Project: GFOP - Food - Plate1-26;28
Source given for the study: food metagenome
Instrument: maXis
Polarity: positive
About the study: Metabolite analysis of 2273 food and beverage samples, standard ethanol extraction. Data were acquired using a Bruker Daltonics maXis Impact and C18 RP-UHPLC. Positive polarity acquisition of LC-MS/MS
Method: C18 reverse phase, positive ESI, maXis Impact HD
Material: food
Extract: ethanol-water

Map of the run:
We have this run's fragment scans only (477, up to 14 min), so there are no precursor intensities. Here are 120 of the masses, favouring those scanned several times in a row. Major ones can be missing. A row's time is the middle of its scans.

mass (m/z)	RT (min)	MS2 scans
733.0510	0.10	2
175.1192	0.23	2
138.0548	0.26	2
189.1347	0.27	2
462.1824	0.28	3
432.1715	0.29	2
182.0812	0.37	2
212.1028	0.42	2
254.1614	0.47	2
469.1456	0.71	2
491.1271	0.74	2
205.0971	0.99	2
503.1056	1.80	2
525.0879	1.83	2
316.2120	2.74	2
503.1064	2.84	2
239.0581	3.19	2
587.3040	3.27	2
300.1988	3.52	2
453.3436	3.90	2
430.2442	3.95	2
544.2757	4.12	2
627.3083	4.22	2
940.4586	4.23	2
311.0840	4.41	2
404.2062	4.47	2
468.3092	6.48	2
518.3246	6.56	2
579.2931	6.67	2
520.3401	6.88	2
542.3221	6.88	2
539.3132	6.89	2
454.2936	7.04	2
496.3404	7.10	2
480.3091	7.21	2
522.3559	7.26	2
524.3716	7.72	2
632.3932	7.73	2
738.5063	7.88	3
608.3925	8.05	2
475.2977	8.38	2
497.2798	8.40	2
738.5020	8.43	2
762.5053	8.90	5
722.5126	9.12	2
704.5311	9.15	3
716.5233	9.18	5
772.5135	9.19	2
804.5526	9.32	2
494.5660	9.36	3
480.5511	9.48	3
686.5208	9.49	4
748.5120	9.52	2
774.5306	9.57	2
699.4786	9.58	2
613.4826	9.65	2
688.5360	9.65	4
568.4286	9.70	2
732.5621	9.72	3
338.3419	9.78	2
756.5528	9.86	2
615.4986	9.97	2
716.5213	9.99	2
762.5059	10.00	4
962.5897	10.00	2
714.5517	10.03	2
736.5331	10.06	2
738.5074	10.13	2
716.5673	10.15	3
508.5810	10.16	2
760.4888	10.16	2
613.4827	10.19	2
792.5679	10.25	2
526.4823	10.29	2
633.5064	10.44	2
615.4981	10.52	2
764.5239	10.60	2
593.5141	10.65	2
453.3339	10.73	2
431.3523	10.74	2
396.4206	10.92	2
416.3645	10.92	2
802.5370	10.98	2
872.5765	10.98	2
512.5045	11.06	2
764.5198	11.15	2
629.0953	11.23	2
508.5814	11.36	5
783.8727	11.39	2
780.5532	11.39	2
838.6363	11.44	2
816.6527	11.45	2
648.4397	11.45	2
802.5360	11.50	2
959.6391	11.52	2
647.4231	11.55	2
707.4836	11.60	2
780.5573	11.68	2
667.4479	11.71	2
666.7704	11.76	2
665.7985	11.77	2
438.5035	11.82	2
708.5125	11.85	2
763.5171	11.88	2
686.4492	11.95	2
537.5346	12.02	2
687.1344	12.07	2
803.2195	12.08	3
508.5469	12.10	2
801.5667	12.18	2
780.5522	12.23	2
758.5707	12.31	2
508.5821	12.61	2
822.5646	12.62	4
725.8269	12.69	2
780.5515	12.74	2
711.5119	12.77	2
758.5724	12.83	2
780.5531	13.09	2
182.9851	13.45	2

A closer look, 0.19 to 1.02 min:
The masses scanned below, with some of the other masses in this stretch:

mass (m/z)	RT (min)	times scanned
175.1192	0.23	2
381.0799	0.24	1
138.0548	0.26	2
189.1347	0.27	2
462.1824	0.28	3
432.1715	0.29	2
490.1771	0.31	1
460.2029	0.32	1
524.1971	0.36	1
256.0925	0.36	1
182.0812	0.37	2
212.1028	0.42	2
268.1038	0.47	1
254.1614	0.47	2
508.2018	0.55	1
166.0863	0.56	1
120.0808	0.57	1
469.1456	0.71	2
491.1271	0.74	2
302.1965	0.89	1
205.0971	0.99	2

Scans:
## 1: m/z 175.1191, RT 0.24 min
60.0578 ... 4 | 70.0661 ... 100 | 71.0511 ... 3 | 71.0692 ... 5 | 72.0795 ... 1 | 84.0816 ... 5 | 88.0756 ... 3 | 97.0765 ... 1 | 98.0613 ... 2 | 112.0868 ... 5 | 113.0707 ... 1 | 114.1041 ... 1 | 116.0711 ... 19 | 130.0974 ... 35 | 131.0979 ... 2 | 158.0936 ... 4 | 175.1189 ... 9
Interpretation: Likely Arginine, NC(N)=NCCCC(N)C(=O)O (C6H14N4O2, [M+H]+).

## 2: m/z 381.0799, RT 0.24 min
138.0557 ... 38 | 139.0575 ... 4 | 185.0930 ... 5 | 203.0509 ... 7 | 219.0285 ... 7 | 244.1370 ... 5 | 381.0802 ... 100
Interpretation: The ion is C15H18NaO10+. A better scan would help confirm this.

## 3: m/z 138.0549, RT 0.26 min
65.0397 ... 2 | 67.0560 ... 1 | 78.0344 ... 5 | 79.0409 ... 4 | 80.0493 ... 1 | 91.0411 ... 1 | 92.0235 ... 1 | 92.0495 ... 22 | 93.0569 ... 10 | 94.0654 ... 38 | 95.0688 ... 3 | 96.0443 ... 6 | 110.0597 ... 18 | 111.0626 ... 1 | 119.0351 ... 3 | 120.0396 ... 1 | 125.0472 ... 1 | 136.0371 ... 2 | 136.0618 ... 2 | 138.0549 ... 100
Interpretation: The ion is C7H8NO2+. Confidence 1.00. Likely class: Pyridines and derivatives.
Peak assignments: 78.0344 = C5H4N+ (loss of C2H4O2) | 92.0495 = C6H6N+ (loss of CH2O2) | 93.0569 = C6H7N+• | 94.0654 = C6H8N+ (loss of CO2) | 96.0443 = C5H6NO+ (loss of C2H2O) | 110.0597 = C6H8NO+ (loss of CO) | 138.0549 = precursor

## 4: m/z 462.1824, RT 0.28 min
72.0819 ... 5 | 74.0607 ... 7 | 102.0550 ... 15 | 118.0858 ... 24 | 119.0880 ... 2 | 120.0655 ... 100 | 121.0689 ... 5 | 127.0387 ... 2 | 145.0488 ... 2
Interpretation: By mass alone: 120.0655 C4H10NO3+, 118.0858 C5H12NO2+, 102.0550 C4H8NO2+, 74.0607 C3H8NO+. Formula candidates: C16H32NO14+, score 0.80. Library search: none.

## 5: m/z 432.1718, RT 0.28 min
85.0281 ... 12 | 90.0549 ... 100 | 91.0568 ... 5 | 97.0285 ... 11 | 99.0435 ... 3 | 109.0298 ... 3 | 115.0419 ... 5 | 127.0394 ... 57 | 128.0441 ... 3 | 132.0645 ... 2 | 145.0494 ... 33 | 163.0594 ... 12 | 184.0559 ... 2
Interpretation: By mass alone: 127.0394 C6H7O3+, 97.0285 C5H5O2+, 90.0549 C3H8NO2+, 85.0281 C4H5O2+. Formula: undetermined. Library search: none.

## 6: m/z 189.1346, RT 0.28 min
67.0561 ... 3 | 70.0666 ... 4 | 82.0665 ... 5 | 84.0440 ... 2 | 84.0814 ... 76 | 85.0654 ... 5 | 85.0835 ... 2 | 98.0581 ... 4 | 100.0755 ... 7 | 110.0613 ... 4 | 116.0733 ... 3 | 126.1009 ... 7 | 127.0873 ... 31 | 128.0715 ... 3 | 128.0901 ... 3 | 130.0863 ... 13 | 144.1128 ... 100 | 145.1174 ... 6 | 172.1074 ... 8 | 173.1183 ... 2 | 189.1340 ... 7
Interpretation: The ion is C7H17N4O2+. Confidence 1.00.
Peak assignments: 84.0814 = C5H10N+ | 85.0654 = C5H9O+ | 100.0755 = C5H10NO+ (loss of C2H7N3O) | 127.0873 = C6H11N2O+ (loss of CH6N2O) | 130.0863 = C6H12NO2+ (loss of CH5N3) | 144.1128 = C6H14N3O+ (loss of CH3NO) | 172.1074 = C7H14N3O2+ (loss of NH3) | 189.1340 = precursor

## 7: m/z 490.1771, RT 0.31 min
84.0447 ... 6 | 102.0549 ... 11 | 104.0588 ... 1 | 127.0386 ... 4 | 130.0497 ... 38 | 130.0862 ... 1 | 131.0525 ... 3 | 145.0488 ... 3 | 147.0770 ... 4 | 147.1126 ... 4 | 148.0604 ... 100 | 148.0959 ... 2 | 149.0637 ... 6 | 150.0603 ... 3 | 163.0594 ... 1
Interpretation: Reads as magnesium adduct ion (MgC17H30N4O11+). Confidence 0.56.

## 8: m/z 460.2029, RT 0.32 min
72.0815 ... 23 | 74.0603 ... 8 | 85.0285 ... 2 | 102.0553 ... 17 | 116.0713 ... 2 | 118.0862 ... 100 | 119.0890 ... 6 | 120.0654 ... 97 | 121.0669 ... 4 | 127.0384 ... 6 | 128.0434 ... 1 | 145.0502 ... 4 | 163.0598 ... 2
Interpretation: Formula candidates: C17H34NO13+, score 0.86. Assuming C17H34NO13+: fragments: 145.0502 C6H9O4+, 127.0384 C6H7O3+. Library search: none.

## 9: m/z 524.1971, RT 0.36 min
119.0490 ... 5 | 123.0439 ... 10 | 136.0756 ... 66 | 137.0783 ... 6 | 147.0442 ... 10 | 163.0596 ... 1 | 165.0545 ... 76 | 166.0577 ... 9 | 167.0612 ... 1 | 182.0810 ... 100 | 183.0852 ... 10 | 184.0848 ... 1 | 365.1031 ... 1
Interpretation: By mass alone: 136.0756 C8H10NO+, 123.0439 C7H7O2+. Possible markers: 136.0756 (tyrosine immonium). Formula: undetermined. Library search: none.

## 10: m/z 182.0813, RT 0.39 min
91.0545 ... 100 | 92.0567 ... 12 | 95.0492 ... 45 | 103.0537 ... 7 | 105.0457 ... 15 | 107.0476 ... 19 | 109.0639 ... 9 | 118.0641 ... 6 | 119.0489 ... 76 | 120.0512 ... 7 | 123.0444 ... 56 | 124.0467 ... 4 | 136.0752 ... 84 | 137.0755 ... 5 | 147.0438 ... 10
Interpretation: Neutral formula C9H11NO3 ([M+H]+); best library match Tyrosine, SMILES NC(Cc1ccc(O)cc1)C(=O)O.
Peak assignments: 91.0545 = C7H7+ benzyl/tropylium | 95.0492 = C6H7O+ (piece *c1ccc(O)cc1) | 103.0537 = C8H7+ (loss of CH5NO3) | 109.0639 = C7H9O+ (piece *Cc1ccc(O)cc1) | 119.0489 = C8H7O+ (loss of CH5NO2) | 123.0444 = C7H7O2+ (loss of C2H5NO) | 136.0752 = C8H10NO+ tyrosine immonium | 147.0438 = C9H7O2+ (loss of H2O + NH3)

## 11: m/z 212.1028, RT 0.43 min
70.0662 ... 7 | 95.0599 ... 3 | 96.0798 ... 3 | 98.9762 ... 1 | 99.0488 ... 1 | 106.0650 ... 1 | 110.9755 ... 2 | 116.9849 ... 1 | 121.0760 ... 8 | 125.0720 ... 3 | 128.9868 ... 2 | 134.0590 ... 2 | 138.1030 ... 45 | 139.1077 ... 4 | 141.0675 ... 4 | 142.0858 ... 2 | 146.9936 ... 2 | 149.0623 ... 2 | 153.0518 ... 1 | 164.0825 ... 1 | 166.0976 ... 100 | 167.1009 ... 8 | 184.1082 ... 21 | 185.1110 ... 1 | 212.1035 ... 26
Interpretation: C9H14N3O3+; most likely C9H13N3O3 as [M+H]+. No structure assigned. Confidence 0.94.
Peak assignments: 121.0760 = C7H9N2+ (loss of C2H5NO3) | 138.1030 = C7H12N3+ (loss of C2H2O3) | 166.0976 = C8H12N3O+ (loss of CH2O2) | 184.1082 = C8H14N3O2+ (loss of CO) | 212.1035 = precursor

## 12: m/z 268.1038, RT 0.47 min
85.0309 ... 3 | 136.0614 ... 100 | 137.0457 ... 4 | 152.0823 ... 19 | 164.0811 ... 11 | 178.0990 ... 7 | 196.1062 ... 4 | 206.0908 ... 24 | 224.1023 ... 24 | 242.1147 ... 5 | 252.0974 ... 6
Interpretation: Tentatively Adenosine, Nc1ncnc2c1ncn2C1OC(CO)C(O)C1O or a related isomer (C10H13N5O4, [M+H]+). Confidence 0.53.
Peak assignments: 136.0614 = C5H6N5+ | 152.0823 = C7H10N3O+ | 164.0811 = C8H10N3O+
Possible structures for C10H13N5O4 [M+H]+ (probability): Adenosine, Nc1ncnc2c1ncn2C1OC(CO)C(O)C1O: 33% | 2-(hydroxymethyl)-5-(2-imino-1H-purin-9-yl)oxolane-3,4-diol, N=c1nc2c(c[nH]1)ncn2C1OC(CO)C(O)C1O: 4% | 2-(6-aminopurin-9-yl)-5-methoxyoxolane-3,4-diol, COC1OC(n2cnc3c(N)ncnc32)C(O)C1O: 3% | other: 60%

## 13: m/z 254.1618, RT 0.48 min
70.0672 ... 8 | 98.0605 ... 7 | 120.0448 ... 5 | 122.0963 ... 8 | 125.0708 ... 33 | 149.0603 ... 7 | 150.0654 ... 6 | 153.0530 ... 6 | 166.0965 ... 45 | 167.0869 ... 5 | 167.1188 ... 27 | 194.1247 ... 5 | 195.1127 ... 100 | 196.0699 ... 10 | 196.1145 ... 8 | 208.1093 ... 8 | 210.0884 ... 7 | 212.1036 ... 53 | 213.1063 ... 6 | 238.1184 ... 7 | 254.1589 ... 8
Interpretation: Tentatively Verpacamide A, NC(N)=NCCCC1NC(=O)C2CCCN2C1=O or a related isomer (C11H19N5O2, [M+H]+). A better scan would help confirm this. Confidence 0.57.
Peak assignments: 98.0605 = C5H8NO+ | 120.0448 = C7H6NO+ | 122.0963 = C8H12N+ | 125.0708 = C6H9N2O+ | 150.0654 = C7H8N3O+ | 166.0965 = C8H12N3O+ (loss of C3H8N2O) | 167.1188 = C9H15N2O+ (loss of C2H5N3O) | 195.1127 = C10H15N2O2+ (loss of CH5N3) | 254.1589 = precursor

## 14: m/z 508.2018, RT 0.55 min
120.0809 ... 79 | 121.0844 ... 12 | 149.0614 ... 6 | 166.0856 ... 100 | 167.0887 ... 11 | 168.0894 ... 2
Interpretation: By mass alone: 120.0809 C8H10N+. Possible markers: 120.0809 (phenylalanine immonium). Formula: undetermined. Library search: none.

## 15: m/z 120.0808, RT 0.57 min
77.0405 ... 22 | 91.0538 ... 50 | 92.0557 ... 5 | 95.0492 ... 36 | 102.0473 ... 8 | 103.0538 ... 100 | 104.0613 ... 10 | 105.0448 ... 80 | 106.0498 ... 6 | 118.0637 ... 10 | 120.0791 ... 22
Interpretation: The ion is C8H10N+. A better scan would help confirm this. Confidence 0.98.
Peak assignments: 91.0538 = C7H7+ (loss of CH3N) | 103.0538 = C8H7+ (loss of NH3) | 104.0613 = C8H8+•

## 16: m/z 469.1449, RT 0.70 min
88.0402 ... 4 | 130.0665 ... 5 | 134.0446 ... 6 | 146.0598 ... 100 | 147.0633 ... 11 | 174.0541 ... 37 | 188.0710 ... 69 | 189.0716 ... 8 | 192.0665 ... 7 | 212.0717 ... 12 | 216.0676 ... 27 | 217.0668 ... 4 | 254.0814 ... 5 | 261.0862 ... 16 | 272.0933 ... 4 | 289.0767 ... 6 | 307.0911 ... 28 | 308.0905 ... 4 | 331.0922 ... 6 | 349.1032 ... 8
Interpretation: C20H25N2O11+; most likely C20H24N2O11 as [M+H]+. No structure assigned. Confidence 0.97.
Peak assignments: 134.0446 = C4H8NO4+ | 146.0598 = C9H8NO+ | 174.0541 = C10H8NO2+ | 188.0710 = C11H10NO2+ | 216.0676 = C15H8N2+• | 217.0668 = C4H13N2O8+ | 254.0814 = C15H12NO3+ | 261.0862 = C13H13N2O4+ | 289.0767 = C8H17O11+ | 307.0911 = C14H15N2O6+ | 308.0905 = C18H14NO4+ | 331.0922 = C16H15N2O6+ | 349.1032 = C16H17N2O7+
Possible structures for C20H24N2O11 [M+H]+ (probability): O=C(O)CC(NC(=O)CC1C(=O)N(C2OC(CO)C(O)C(O)C2O)c2ccccc21)C(=O)O: 19% | other: 81%

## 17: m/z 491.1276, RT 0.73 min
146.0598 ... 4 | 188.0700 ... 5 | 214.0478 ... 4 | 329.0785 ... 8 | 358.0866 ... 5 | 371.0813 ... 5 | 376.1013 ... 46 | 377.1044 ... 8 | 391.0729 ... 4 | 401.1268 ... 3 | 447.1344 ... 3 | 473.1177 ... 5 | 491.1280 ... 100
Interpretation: Appears at about the same time as scan 16, and the two masses fit one molecule, C20H24N2O11, as [M+H]+ there and [M+Na]+ here. The ion is then C20H24N2NaO11+.
Peak assignments: 146.0598 = C9H8NO+ | 188.0700 = C11H10NO2+ | 214.0478 = C10H9NNaO3+ | 358.0866 = C13H19NaO10+• | 473.1177 = C20H22N2NaO10+ (loss of H2O) | 491.1280 = precursor
Possible structures for C20H24N2O11 [M+Na]+ (probability): O=C(O)CC(NC(=O)CC1C(=O)N(C2OC(CO)C(O)C(O)C2O)c2ccccc21)C(=O)O: 16% | O=C(O)CC(NC(=O)Cc1c[nH]c2cc(OC3OC(CO)C(O)C(O)C3O)ccc12)C(=O)O (in silico): 13% | O=C(O)CC(NC(=O)Cc1c[nH]c2ccc(OC3OC(CO)C(O)C(O)C3O)cc12)C(=O)O (in silico): 4% | other: 67%

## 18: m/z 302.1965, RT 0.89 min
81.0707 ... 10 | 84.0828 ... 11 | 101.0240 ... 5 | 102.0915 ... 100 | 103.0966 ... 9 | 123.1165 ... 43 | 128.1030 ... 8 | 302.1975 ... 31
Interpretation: Tentatively CC1(C)CC(OC(=O)CCC(=O)O)CC(C)(C)N1CCO (C15H27NO5, [M+H]+). Confidence 0.66.
Peak assignments: 81.0707 = C6H9+ | 101.0240 = C4H5O3+ | 102.0915 = C5H12NO+ | 123.1165 = C9H15+ | 302.1975 = precursor
Possible structures for C15H27NO5 [M+H]+ (probability): CC1(C)CC(OC(=O)CCC(=O)O)CC(C)(C)N1CCO: 66% | CC1(C)CC(O)CC(C)(C)N1CCOC(=O)CCC(=O)O: 5% | CCON1C(C)(C)CC(OC(=O)CCC(=O)O)CC1(C)C: 4% | CC(O)N1C(C)(C)CC(OC(=O)CCC(=O)O)CC1(C)C: 3% | other: 22%

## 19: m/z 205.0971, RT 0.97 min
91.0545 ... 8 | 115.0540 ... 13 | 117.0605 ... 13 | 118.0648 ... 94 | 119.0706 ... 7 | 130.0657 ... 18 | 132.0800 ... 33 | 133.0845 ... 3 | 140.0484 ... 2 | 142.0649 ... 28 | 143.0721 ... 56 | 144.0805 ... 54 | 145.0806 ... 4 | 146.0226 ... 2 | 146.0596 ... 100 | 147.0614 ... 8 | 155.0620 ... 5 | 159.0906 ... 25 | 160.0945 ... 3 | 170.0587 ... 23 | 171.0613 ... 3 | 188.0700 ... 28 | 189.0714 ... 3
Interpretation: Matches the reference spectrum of Tryptophan. Formula C11H12N2O2, ion [M+H]+, structure NC(Cc1c[nH]c2ccccc12)C(=O)O.
Peak assignments: 91.0545 = C7H7+ | 115.0540 = C9H7+ (loss of C2H6N2O2) | 118.0648 = C8H8N+ (piece *c1c[nH]c2ccccc12) | 130.0657 = C9H8N+ indolylmethyl (quinolinium) | 132.0800 = C9H10N+ (piece *Cc1c[nH]c2ccccc12) | 142.0649 = C10H8N+ (loss of CH5NO2) | 143.0721 = C10H9N+• | 144.0805 = C10H10N+ (loss of CH3NO2) | 146.0596 = C9H8NO+ (loss of C2H5NO) | 188.0700 = C11H10NO2+ (loss of NH3)

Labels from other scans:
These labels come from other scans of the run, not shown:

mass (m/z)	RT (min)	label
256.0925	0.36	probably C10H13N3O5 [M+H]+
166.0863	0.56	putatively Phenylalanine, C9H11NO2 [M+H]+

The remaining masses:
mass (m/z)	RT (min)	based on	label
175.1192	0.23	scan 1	likely Arginine, C6H14N4O2 [M+H]+
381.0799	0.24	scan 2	probably C15H18NaO10+
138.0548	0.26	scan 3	C7H8NO2+
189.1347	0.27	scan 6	C7H17N4O2+
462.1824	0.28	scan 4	unknown
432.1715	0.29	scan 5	unknown
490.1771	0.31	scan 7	probably a magnesium adduct ion
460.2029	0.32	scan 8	unknown
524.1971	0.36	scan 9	unknown
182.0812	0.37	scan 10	putatively Tyrosine, C9H11NO3 [M+H]+
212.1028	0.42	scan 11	probably C9H13N3O3 [M+H]+
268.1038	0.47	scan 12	tentatively Adenosine or an isomer, C10H13N5O4 [M+H]+
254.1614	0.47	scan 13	tentatively Verpacamide A or an isomer, C11H19N5O2 [M+H]+
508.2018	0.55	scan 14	unknown
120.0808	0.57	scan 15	probably C8H10N+
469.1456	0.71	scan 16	probably C20H24N2O11 [M+H]+
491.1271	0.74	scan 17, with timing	probably [M+Na]+ of the molecule that gives 469.1456 (C20H24N2O11)
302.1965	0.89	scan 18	tentatively CC1(C)CC(OC(=O)CCC(=O)O)CC(C)(C)N1CCO, C15H27NO5 [M+H]+, usually a lab contaminant
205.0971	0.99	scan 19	putatively Tryptophan, C11H12N2O2 [M+H]+

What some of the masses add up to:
- At 0.71 min, 2 masses probably come from one molecule, C20H24N2O11: 469.1456 [M+H]+ and 491.1271 [M+Na]+.